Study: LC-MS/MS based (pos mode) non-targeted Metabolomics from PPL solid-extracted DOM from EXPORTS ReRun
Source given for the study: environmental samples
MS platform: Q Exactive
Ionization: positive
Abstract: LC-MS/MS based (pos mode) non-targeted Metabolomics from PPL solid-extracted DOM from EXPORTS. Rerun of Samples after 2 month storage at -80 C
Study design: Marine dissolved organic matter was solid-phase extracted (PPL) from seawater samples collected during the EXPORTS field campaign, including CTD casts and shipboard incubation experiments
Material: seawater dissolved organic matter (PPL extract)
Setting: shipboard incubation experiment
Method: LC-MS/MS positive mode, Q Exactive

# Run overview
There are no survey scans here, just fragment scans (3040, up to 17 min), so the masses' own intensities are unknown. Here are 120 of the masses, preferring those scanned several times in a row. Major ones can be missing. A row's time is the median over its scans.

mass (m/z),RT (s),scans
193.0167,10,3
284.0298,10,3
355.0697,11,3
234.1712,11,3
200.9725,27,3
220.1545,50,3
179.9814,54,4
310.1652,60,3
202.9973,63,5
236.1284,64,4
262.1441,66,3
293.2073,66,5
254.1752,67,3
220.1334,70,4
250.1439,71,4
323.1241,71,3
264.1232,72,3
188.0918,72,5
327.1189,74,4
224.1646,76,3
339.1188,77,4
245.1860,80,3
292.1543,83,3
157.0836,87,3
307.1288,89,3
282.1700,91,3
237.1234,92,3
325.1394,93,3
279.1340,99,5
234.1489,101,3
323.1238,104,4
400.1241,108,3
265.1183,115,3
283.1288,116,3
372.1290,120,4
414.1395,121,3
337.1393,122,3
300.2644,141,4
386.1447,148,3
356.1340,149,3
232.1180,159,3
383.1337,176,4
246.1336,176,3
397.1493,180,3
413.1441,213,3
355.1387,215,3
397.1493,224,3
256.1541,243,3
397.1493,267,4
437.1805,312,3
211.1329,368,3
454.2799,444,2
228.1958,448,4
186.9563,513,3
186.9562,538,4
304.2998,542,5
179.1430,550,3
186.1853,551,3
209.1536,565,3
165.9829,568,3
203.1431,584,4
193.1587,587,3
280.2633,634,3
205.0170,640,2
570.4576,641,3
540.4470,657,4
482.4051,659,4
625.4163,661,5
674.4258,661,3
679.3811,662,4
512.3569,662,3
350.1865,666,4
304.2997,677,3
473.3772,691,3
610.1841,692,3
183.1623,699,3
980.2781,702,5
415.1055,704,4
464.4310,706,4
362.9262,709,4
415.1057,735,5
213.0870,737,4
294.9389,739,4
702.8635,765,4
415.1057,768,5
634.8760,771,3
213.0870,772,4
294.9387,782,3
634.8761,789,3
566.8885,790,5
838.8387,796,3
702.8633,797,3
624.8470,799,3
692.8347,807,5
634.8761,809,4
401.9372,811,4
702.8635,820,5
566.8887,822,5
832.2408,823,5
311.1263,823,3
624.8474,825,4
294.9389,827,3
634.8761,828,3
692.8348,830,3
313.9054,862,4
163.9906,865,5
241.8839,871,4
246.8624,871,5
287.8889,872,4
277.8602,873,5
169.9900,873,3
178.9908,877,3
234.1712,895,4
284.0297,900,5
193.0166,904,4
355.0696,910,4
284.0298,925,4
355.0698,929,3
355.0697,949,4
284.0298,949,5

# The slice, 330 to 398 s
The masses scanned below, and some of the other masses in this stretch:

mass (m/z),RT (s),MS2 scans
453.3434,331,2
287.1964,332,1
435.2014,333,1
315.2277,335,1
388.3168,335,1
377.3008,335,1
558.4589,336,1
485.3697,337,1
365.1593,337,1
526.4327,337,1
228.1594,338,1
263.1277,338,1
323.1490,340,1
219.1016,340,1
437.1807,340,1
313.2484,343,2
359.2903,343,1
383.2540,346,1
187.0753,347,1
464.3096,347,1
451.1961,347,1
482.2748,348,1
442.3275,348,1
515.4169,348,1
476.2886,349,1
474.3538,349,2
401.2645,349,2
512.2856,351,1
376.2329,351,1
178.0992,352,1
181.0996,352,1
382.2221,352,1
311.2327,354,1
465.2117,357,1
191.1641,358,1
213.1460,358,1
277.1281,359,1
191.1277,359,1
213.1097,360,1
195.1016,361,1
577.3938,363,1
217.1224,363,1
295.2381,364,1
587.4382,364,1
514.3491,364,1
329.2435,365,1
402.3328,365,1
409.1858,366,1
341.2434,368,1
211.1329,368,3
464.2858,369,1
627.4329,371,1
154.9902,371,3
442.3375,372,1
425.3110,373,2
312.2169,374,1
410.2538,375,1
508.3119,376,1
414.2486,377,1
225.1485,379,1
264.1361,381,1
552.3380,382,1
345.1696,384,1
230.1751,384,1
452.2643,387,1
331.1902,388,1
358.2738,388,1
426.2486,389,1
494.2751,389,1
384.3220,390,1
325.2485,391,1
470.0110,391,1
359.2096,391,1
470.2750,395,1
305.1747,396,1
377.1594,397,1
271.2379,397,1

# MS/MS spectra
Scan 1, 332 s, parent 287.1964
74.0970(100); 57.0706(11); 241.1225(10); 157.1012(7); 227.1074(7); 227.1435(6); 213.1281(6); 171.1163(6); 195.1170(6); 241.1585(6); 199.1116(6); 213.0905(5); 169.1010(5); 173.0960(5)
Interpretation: Small ions: 74.0970 C4H12N+. Candidate ion formulas, none certain: C14H27N2O4+ 0.15. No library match.

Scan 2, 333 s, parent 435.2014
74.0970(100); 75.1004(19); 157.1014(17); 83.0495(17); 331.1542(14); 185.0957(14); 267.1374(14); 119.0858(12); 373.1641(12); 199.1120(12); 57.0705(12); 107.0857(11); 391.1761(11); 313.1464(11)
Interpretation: Best ion formula, uncertain: C23H31O8+.

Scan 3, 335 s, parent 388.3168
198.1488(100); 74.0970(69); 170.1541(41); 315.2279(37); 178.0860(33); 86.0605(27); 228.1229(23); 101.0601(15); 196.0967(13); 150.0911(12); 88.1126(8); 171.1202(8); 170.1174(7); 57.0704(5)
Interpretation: Best ion formula, uncertain: C20H42N3O4+. Another ion of the same compound would help confirm this. (p = 0.88).
Assigned peaks:
  315.2279 C16H31N2O4+ loss of C4H11N
  198.1488 C11H20NO2+
  196.0967 C10H14NO3+
  178.0860 C10H12NO2+
  170.1541 C10H20NO+
  170.1174 C9H16NO2+
  150.0911 C9H12NO+
  101.0601 C5H9O2+
  88.1126 C5H14N+
  86.0605 C4H8NO+
  74.0970 C4H12N+
  57.0704 C4H9+

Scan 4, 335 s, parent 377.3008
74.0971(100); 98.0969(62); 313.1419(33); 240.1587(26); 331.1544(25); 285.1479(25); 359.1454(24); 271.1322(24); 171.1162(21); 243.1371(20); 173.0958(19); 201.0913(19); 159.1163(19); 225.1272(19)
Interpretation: Small ions: 98.0969 C6H12N+. Formula: undetermined. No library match.

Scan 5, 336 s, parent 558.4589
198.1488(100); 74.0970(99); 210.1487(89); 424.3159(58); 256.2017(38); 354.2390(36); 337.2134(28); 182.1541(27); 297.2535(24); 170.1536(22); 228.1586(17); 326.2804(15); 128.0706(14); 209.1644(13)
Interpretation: Small ions: 128.0706 C6H10NO2+, 74.0970 C4H12N+. Formula: undetermined. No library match.

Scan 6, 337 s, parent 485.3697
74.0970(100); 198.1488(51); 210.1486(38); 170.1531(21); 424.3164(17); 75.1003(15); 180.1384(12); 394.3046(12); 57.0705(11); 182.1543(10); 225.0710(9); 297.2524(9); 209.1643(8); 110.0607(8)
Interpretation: Small ions: 110.0607 C6H8NO+, 74.0970 C4H12N+. Candidate ion formulas, none certain: C25H49N4O5+ 0.10. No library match.

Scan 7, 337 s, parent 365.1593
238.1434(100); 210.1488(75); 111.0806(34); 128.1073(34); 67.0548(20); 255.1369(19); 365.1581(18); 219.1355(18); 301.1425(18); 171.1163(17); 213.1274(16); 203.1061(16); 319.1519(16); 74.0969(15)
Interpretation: Best ion formula, uncertain: C19H25O7+. A better scan would help confirm this.

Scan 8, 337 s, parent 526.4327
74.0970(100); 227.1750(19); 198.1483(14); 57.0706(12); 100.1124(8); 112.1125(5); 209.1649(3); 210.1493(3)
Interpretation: Small ions: 100.1124 C6H14N+, 74.0970 C4H12N+. Candidate ion formulas, none certain: C31H57N3NaO2+ 0.25. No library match.

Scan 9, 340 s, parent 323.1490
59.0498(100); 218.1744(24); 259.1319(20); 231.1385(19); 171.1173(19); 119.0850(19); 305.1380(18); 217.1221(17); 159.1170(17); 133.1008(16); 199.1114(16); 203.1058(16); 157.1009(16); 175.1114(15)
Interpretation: Likely formula C17H22O6 ([M+H]+, ion C17H23O6+). (p = 0.89).
Assigned peaks:
  231.1385 C15H19O2+ loss of C2H4O4
  217.1221 C14H17O2+
  199.1114 C14H15O+
  175.1114 C12H15O+
  171.1173 C13H15+
  159.1170 C12H15+
  157.1009 C12H13+
  133.1008 C10H13+
  119.0850 C9H11+
  59.0498 C3H7O+

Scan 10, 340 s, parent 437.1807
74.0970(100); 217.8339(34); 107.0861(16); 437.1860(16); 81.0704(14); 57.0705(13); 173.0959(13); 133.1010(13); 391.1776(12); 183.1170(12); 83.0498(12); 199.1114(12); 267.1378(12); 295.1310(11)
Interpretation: Best ion formula, uncertain: C22H29O9+.

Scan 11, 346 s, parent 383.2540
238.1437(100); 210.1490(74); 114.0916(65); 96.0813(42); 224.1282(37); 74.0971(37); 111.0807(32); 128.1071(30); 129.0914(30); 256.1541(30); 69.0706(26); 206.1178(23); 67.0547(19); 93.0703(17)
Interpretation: Best ion formula, uncertain: C20H35N2O5+. (p = 0.52).
Assigned peaks:
  256.1541 C13H22NO4+
  238.1437 C13H20NO3+
  224.1282 C12H18NO3+
  210.1490 C12H20NO2+
  206.1178 C12H16NO2+
  129.0914 C7H13O2+
  128.1071 C7H14NO+
  114.0916 C6H12NO+
  111.0807 C7H11O+
  96.0813 C6H10N+
  93.0703 C7H9+
  74.0971 C4H12N+
  69.0706 C5H9+
  67.0547 C5H7+

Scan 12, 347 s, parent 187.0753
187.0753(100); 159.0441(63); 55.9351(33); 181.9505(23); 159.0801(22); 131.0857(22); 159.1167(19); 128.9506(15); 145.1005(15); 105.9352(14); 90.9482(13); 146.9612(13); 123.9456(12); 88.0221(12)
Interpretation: Composition C12H11O2+; not identified further.

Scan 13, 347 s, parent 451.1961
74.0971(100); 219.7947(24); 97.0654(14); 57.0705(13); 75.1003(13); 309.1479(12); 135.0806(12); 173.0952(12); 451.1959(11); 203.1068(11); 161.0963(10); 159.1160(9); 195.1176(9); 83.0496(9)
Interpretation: Best ion formula, uncertain: C23H31O9+. Another ion of the same compound would help confirm this. Some main peaks are unassigned, so the spectrum may be mixed.

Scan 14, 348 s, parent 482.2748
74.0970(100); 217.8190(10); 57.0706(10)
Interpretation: Small ions: 74.0970 C4H12N+. Candidate ion formulas, none certain: C25H40NO8+ 0.55. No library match.

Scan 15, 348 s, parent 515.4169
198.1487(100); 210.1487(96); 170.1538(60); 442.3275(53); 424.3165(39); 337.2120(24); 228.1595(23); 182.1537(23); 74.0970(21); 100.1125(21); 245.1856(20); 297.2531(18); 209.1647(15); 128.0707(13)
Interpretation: Small ions: 128.0707 C6H10NO2+, 100.1125 C6H14N+, 74.0970 C4H12N+. Formula: undetermined. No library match.

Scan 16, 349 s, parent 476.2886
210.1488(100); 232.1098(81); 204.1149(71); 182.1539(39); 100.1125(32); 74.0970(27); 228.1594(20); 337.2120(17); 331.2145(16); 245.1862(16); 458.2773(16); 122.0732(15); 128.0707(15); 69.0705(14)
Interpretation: Small ions: 128.0707 C6H10NO2+, 100.1125 C6H14N+, 74.0970 C4H12N+, 69.0705 C5H9+. Formula: undetermined. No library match.

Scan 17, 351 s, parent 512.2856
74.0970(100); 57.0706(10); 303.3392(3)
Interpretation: Best ion formula, uncertain: C26H42NO9+. Another ion of the same compound would help confirm this. (p = 0.70).
Assigned peaks:
  74.0970 C4H12N+
  57.0706 C4H9+

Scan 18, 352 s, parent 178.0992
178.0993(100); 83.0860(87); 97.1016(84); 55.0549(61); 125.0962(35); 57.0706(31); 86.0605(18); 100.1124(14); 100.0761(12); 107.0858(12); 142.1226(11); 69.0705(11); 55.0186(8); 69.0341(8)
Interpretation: Likely formula C8H16ClNO ([M+H]+, ion C8H17ClNO+). (p = 0.89).
Assigned peaks:
  178.0993 C8H17ClNO+ precursor
  142.1226 C8H16NO+ loss of HCl
  100.1124 C6H14N+ loss of C2H3ClO
  100.0761 C5H10NO+ loss of C3H7Cl
  97.1016 C7H13+ loss of CH4ClNO
  86.0605 C4H8NO+ loss of C4H9Cl
  83.0860 C6H11+ loss of C2H6ClNO
  69.0705 C5H9+
  69.0341 C4H5O+
  57.0706 C4H9+
  55.0549 C4H7+
  55.0186 C3H3O+
Possible structures for C8H16ClNO [M+H]+ (probability):
  8-chlorooctanamide, NC(=O)CCCCCCCCl: 34%
  3-chlorooctanamide, CCCCCC(Cl)CC(N)=O: 6%
  none of these: 60%

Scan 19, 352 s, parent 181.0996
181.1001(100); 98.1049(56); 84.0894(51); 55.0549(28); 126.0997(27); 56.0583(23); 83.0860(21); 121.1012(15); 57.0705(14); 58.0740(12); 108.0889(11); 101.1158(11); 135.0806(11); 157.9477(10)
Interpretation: Small ions: 57.0705 C4H9+. Formula: undetermined. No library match.

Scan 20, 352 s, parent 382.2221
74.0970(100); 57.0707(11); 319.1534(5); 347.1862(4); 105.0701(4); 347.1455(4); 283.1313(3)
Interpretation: Composition C20H32NO6+; not identified further. A better scan would help confirm this. (p = 0.90).
Assigned peaks:
  347.1862 C20H27O5+ loss of H2O + NH3
  105.0701 C8H9+
  74.0970 C4H12N+
  57.0707 C4H9+

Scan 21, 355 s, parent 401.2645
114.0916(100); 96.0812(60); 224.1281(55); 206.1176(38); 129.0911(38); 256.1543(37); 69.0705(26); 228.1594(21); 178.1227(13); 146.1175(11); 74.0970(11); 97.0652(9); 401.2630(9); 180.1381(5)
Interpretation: [M+H]+ of C20H36N2O6; best candidate, uncertain: COC(=O)CCCCCNC(=O)CCCCC(=O)NCCCCCC(=O)OC. (p = 0.62). Class: Fatty Acyls.
Assigned peaks:
  401.2630 C20H37N2O6+ precursor
  256.1543 C13H22NO4+
  228.1594 C12H22NO3+
  224.1281 C12H18NO3+
  206.1176 C12H16NO2+
  180.1381 C11H18NO+
  178.1227 C11H16NO+
  146.1175 C7H16NO2+
  129.0911 C7H13O2+
  114.0916 C6H12NO+
  97.0652 C6H9O+
  96.0812 C6H10N+
  74.0970 C4H12N+
  69.0705 C5H9+
Possible structures for C20H36N2O6 [M+H]+ (probability):
  COC(=O)CCCCCNC(=O)CCCCC(=O)NCCCCCC(=O)OC: 62%
  none of these: 38%

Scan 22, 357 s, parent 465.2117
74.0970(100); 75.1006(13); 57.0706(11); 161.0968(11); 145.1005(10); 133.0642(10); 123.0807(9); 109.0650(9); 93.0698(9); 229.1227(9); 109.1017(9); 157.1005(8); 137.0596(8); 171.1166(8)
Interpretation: Best ion formula, uncertain: C24H33O9+. A better scan would help confirm this. Some main peaks are unassigned, so the spectrum may be mixed.

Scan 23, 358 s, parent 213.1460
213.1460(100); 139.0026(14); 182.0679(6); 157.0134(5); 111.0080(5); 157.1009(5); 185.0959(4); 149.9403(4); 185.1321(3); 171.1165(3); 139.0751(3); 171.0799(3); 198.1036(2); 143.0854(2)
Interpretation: Composition C10H22NaO3+; not identified further. Another ion of the same compound would help confirm this.

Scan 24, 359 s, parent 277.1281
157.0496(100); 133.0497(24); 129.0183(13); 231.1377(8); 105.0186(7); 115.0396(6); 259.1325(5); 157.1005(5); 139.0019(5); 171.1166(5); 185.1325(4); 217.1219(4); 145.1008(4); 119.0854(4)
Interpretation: [M+H]+ of C12H20O7; best candidate, uncertain: Triethyl citrate, CCOC(=O)CC(O)(CC(=O)OCC)C(=O)OCC. (p = 0.62).
Assigned peaks:
  157.0496 C7H9O4+
  145.1008 C11H13+
  133.0497 C5H9O4+
  129.0183 C5H5O4+
  115.0396 C5H7O3+
  105.0186 C3H5O4+
Possible structures for C12H20O7 [M+H]+ (probability):
  Triethyl citrate, CCOC(=O)CC(O)(CC(=O)OCC)C(=O)OCC: 62%
  none of these: 38%

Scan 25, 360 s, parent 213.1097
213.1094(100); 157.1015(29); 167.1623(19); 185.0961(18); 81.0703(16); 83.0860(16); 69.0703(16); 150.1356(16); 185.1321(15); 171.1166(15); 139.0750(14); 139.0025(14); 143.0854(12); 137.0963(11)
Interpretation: Composition C9H18NaO4+; not identified further. Another ion of the same compound would help confirm this.

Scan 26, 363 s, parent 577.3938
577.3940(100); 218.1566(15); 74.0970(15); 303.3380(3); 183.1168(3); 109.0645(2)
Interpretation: Likely formula C29H54N4O6 ([M+Na]+, ion C29H54N4NaO6+). Another ion of the same compound would help confirm this. (p = 0.92).
Assigned peaks:
  577.3940 C29H54N4NaO6+ precursor
  183.1168 C14H15+
  109.0645 C7H9O+
  74.0970 C4H12N+

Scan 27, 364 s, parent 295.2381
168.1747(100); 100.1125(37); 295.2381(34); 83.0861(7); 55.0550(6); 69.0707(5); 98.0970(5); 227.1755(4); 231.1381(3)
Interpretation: Likely formula C17H30N2O2 ([M+H]+, ion C17H31N2O2+). (p = 0.71).
Assigned peaks:
  295.2381 C17H31N2O2+ precursor
  168.1747 C11H22N+
  100.1125 C6H14N+
  98.0970 C6H12N+
  83.0861 C6H11+
  69.0707 C5H9+
  55.0550 C4H7+

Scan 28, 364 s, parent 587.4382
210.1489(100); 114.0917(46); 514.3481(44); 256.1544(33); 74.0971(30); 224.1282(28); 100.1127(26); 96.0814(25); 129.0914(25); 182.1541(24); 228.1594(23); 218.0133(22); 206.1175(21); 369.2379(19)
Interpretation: Likely formula C30H55N3O7 ([M+NH4]+, ion C30H59N4O7+). (p = 0.80).
Assigned peaks:
  256.1544 C13H22NO4+
  228.1594 C12H22NO3+
  224.1282 C12H18NO3+
  210.1489 C12H20NO2+
  206.1175 C12H16NO2+
  182.1541 C11H20NO+
  129.0914 C7H13O2+
  114.0917 C6H12NO+
  100.1127 C6H14N+
  96.0814 C6H10N+
  74.0971 C4H12N+

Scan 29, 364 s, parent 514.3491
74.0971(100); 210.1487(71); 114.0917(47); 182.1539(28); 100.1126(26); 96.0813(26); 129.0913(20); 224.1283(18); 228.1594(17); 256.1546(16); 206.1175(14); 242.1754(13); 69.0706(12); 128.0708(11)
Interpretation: [M+H]+ of C26H47N3O7; a weak lead is COC(=O)CCCCCNC(=O)CCCCCNC(=O)CCCCCNC(=O)CCCCC(=O)OC or something close to it. (p = 0.52).
Assigned peaks:
  256.1546 C13H22NO4+
  242.1754 C13H24NO3+
  228.1594 C12H22NO3+
  224.1283 C12H18NO3+
  210.1487 C12H20NO2+
  206.1175 C12H16NO2+
  182.1539 C11H20NO+
  129.0913 C7H13O2+
  128.0708 C6H10NO2+
  114.0917 C6H12NO+
  100.1126 C6H14N+
  96.0813 C6H10N+
  74.0971 C4H12N+
  69.0706 C5H9+
Possible structures for C26H47N3O7 [M+H]+ (probability):
  COC(=O)CCCCCNC(=O)CCCCCNC(=O)CCCCCNC(=O)CCCCC(=O)OC: 35%
  none of these: 65%

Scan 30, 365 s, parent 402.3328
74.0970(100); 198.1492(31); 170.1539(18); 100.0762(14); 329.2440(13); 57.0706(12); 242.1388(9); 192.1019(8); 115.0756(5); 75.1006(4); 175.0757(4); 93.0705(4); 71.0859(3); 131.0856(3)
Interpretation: Best ion formula, uncertain: C21H44N3O4+. Another ion of the same compound would help confirm this. (p = 0.75).
Assigned peaks:
  329.2440 C17H33N2O4+ loss of C4H11N
  198.1492 C11H20NO2+
  192.1019 C11H14NO2+
  170.1539 C10H20NO+
  115.0756 C6H11O2+
  100.0762 C5H10NO+
  74.0970 C4H12N+
  57.0706 C4H9+

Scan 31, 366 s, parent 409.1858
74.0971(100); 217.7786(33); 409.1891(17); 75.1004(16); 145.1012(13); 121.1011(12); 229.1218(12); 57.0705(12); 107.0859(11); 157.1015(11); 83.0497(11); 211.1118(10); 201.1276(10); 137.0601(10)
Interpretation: Likely formula C21H28O8 ([M+H]+, ion C21H29O8+).

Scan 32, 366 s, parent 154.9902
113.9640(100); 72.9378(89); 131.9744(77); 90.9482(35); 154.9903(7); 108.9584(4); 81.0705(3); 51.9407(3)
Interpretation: Reads as inorganic or metal-containing ion. (p = 0.80)

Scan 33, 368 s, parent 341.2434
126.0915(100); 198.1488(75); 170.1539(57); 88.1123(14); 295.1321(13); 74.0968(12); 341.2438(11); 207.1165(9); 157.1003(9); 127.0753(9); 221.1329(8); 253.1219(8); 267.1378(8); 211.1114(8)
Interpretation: Likely formula C18H32N2O4 ([M+H]+, ion C18H33N2O4+). (p = 0.81).
Assigned peaks:
  341.2438 C18H33N2O4+ precursor
  198.1488 C11H20NO2+
  170.1539 C10H20NO+
  127.0753 C7H11O2+
  126.0915 C7H12NO+
  88.1123 C5H14N+
  74.0968 C4H12N+

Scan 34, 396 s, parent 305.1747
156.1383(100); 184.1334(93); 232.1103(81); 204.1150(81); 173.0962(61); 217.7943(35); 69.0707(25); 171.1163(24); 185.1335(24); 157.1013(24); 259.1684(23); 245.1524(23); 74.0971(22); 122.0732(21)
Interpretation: Composition C18H25O4+; not identified further. (p = 0.99).
Assigned peaks:
  232.1103 C14H16O3+•
  204.1150 C13H16O2+•
  185.1335 C14H17+
  173.0962 C12H13O+
  171.1163 C13H15+
  157.1013 C12H13+
  122.0732 C8H10O+•
  69.0707 C5H9+

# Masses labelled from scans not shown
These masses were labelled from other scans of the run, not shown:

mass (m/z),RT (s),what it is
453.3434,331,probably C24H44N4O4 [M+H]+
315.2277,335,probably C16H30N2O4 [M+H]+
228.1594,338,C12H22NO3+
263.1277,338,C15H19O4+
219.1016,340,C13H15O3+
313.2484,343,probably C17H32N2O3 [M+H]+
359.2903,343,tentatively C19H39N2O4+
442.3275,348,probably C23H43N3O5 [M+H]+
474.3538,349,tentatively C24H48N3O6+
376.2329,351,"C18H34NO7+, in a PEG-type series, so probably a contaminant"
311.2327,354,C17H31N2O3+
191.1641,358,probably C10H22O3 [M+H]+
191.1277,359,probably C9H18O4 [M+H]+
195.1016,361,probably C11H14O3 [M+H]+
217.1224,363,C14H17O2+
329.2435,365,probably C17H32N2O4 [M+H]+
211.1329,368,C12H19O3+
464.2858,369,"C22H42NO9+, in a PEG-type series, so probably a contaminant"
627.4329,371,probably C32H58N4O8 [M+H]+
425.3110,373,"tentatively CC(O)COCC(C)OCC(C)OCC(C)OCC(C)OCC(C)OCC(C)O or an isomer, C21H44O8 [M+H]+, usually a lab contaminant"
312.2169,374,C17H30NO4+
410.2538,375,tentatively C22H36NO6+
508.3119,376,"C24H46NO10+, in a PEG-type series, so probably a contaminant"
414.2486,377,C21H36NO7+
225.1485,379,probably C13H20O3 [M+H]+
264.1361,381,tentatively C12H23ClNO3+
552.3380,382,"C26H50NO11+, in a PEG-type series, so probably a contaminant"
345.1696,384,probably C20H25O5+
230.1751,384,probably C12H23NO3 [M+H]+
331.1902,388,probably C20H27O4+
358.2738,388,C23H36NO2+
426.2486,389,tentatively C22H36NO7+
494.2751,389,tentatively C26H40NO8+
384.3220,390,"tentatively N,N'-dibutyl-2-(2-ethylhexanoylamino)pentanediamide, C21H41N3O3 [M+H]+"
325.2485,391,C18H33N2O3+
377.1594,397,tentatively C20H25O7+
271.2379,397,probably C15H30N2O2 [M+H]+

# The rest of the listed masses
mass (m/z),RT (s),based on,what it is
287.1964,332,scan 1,unassigned
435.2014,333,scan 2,tentatively C23H31O8+
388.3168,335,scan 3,tentatively C20H42N3O4+
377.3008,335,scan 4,unassigned
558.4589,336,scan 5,unassigned
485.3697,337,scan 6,unassigned
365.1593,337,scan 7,tentatively C19H25O7+
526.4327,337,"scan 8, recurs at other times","unassigned (perhaps background, or a peak's tail)"
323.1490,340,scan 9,probably C17H22O6 [M+H]+
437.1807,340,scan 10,tentatively C22H29O9+
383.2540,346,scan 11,tentatively C20H35N2O5+
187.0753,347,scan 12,probably C12H11O2+
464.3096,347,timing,probably [M+Na]+ of the molecule that gives 442.3275 (C23H43N3O5)
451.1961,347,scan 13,tentatively C23H31O9+ (the spectrum may be mixed)
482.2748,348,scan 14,unassigned
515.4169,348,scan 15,unassigned
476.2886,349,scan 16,unassigned
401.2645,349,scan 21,"tentatively COC(=O)CCCCCNC(=O)CCCCC(=O)NCCCCCC(=O)OC, C20H36N2O6 [M+H]+, usually a lab contaminant"
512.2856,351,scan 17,tentatively C26H42NO9+
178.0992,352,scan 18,probably C8H16ClNO [M+H]+
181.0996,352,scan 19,unassigned
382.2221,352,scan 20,probably C20H32NO6+
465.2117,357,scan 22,tentatively C24H33O9+ (the spectrum may be mixed)
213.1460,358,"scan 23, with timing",probably [M+Na]+ of the molecule that gives 191.1641 (C10H22O3)
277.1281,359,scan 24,"tentatively Triethyl citrate, C12H20O7 [M+H]+, usually a lab contaminant"
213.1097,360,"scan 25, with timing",probably [M+Na]+ of the molecule that gives 191.1277 (C9H18O4)
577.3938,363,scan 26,probably C29H54N4O6 [M+Na]+
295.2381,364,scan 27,probably C17H30N2O2 [M+H]+
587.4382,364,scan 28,probably C30H55N3O7 [M+NH4]+
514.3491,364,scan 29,"tentatively COC(=O)CCCCCNC(=O)CCCCCNC(=O)CCCCCNC(=O)CCCCC(=O)OC or an isomer, C26H47N3O7 [M+H]+, usually a lab contaminant"
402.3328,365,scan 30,tentatively C21H44N3O4+
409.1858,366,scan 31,probably C21H28O8 [M+H]+
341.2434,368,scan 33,probably C18H32N2O4 [M+H]+
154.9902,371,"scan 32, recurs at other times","probably an inorganic or metal-containing ion (perhaps background, or a peak's tail)"
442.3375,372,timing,"probably [M+NH4]+ of the molecule that gives 425.3110 (tentatively CC(O)COCC(C)OCC(C)OCC(C)OCC(C)OCC(C)OCC(C)O or an isomer), usually a lab contaminant"
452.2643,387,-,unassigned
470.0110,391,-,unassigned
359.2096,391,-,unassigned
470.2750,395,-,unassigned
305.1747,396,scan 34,C18H25O4+

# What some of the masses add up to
- At 348 s, 2 masses probably come from one molecule, C23H43N3O5: 442.3275 [M+H]+ and 464.3096 [M+Na]+.
- At 358 s, 2 masses probably come from one molecule, C10H22O3: 191.1641 [M+H]+ and 213.1460 [M+Na]+.
- At 359 s, 2 masses probably come from one molecule, C9H18O4: 191.1277 [M+H]+ and 213.1097 [M+Na]+.
- At 373 s, 2 masses probably come from one molecule, tentatively CC(O)COCC(C)OCC(C)OCC(C)OCC(C)OCC(C)OCC(C)O or an isomer (C21H44O8), usually a lab contaminant: 425.3110 [M+H]+ and 442.3375 [M+NH4]+.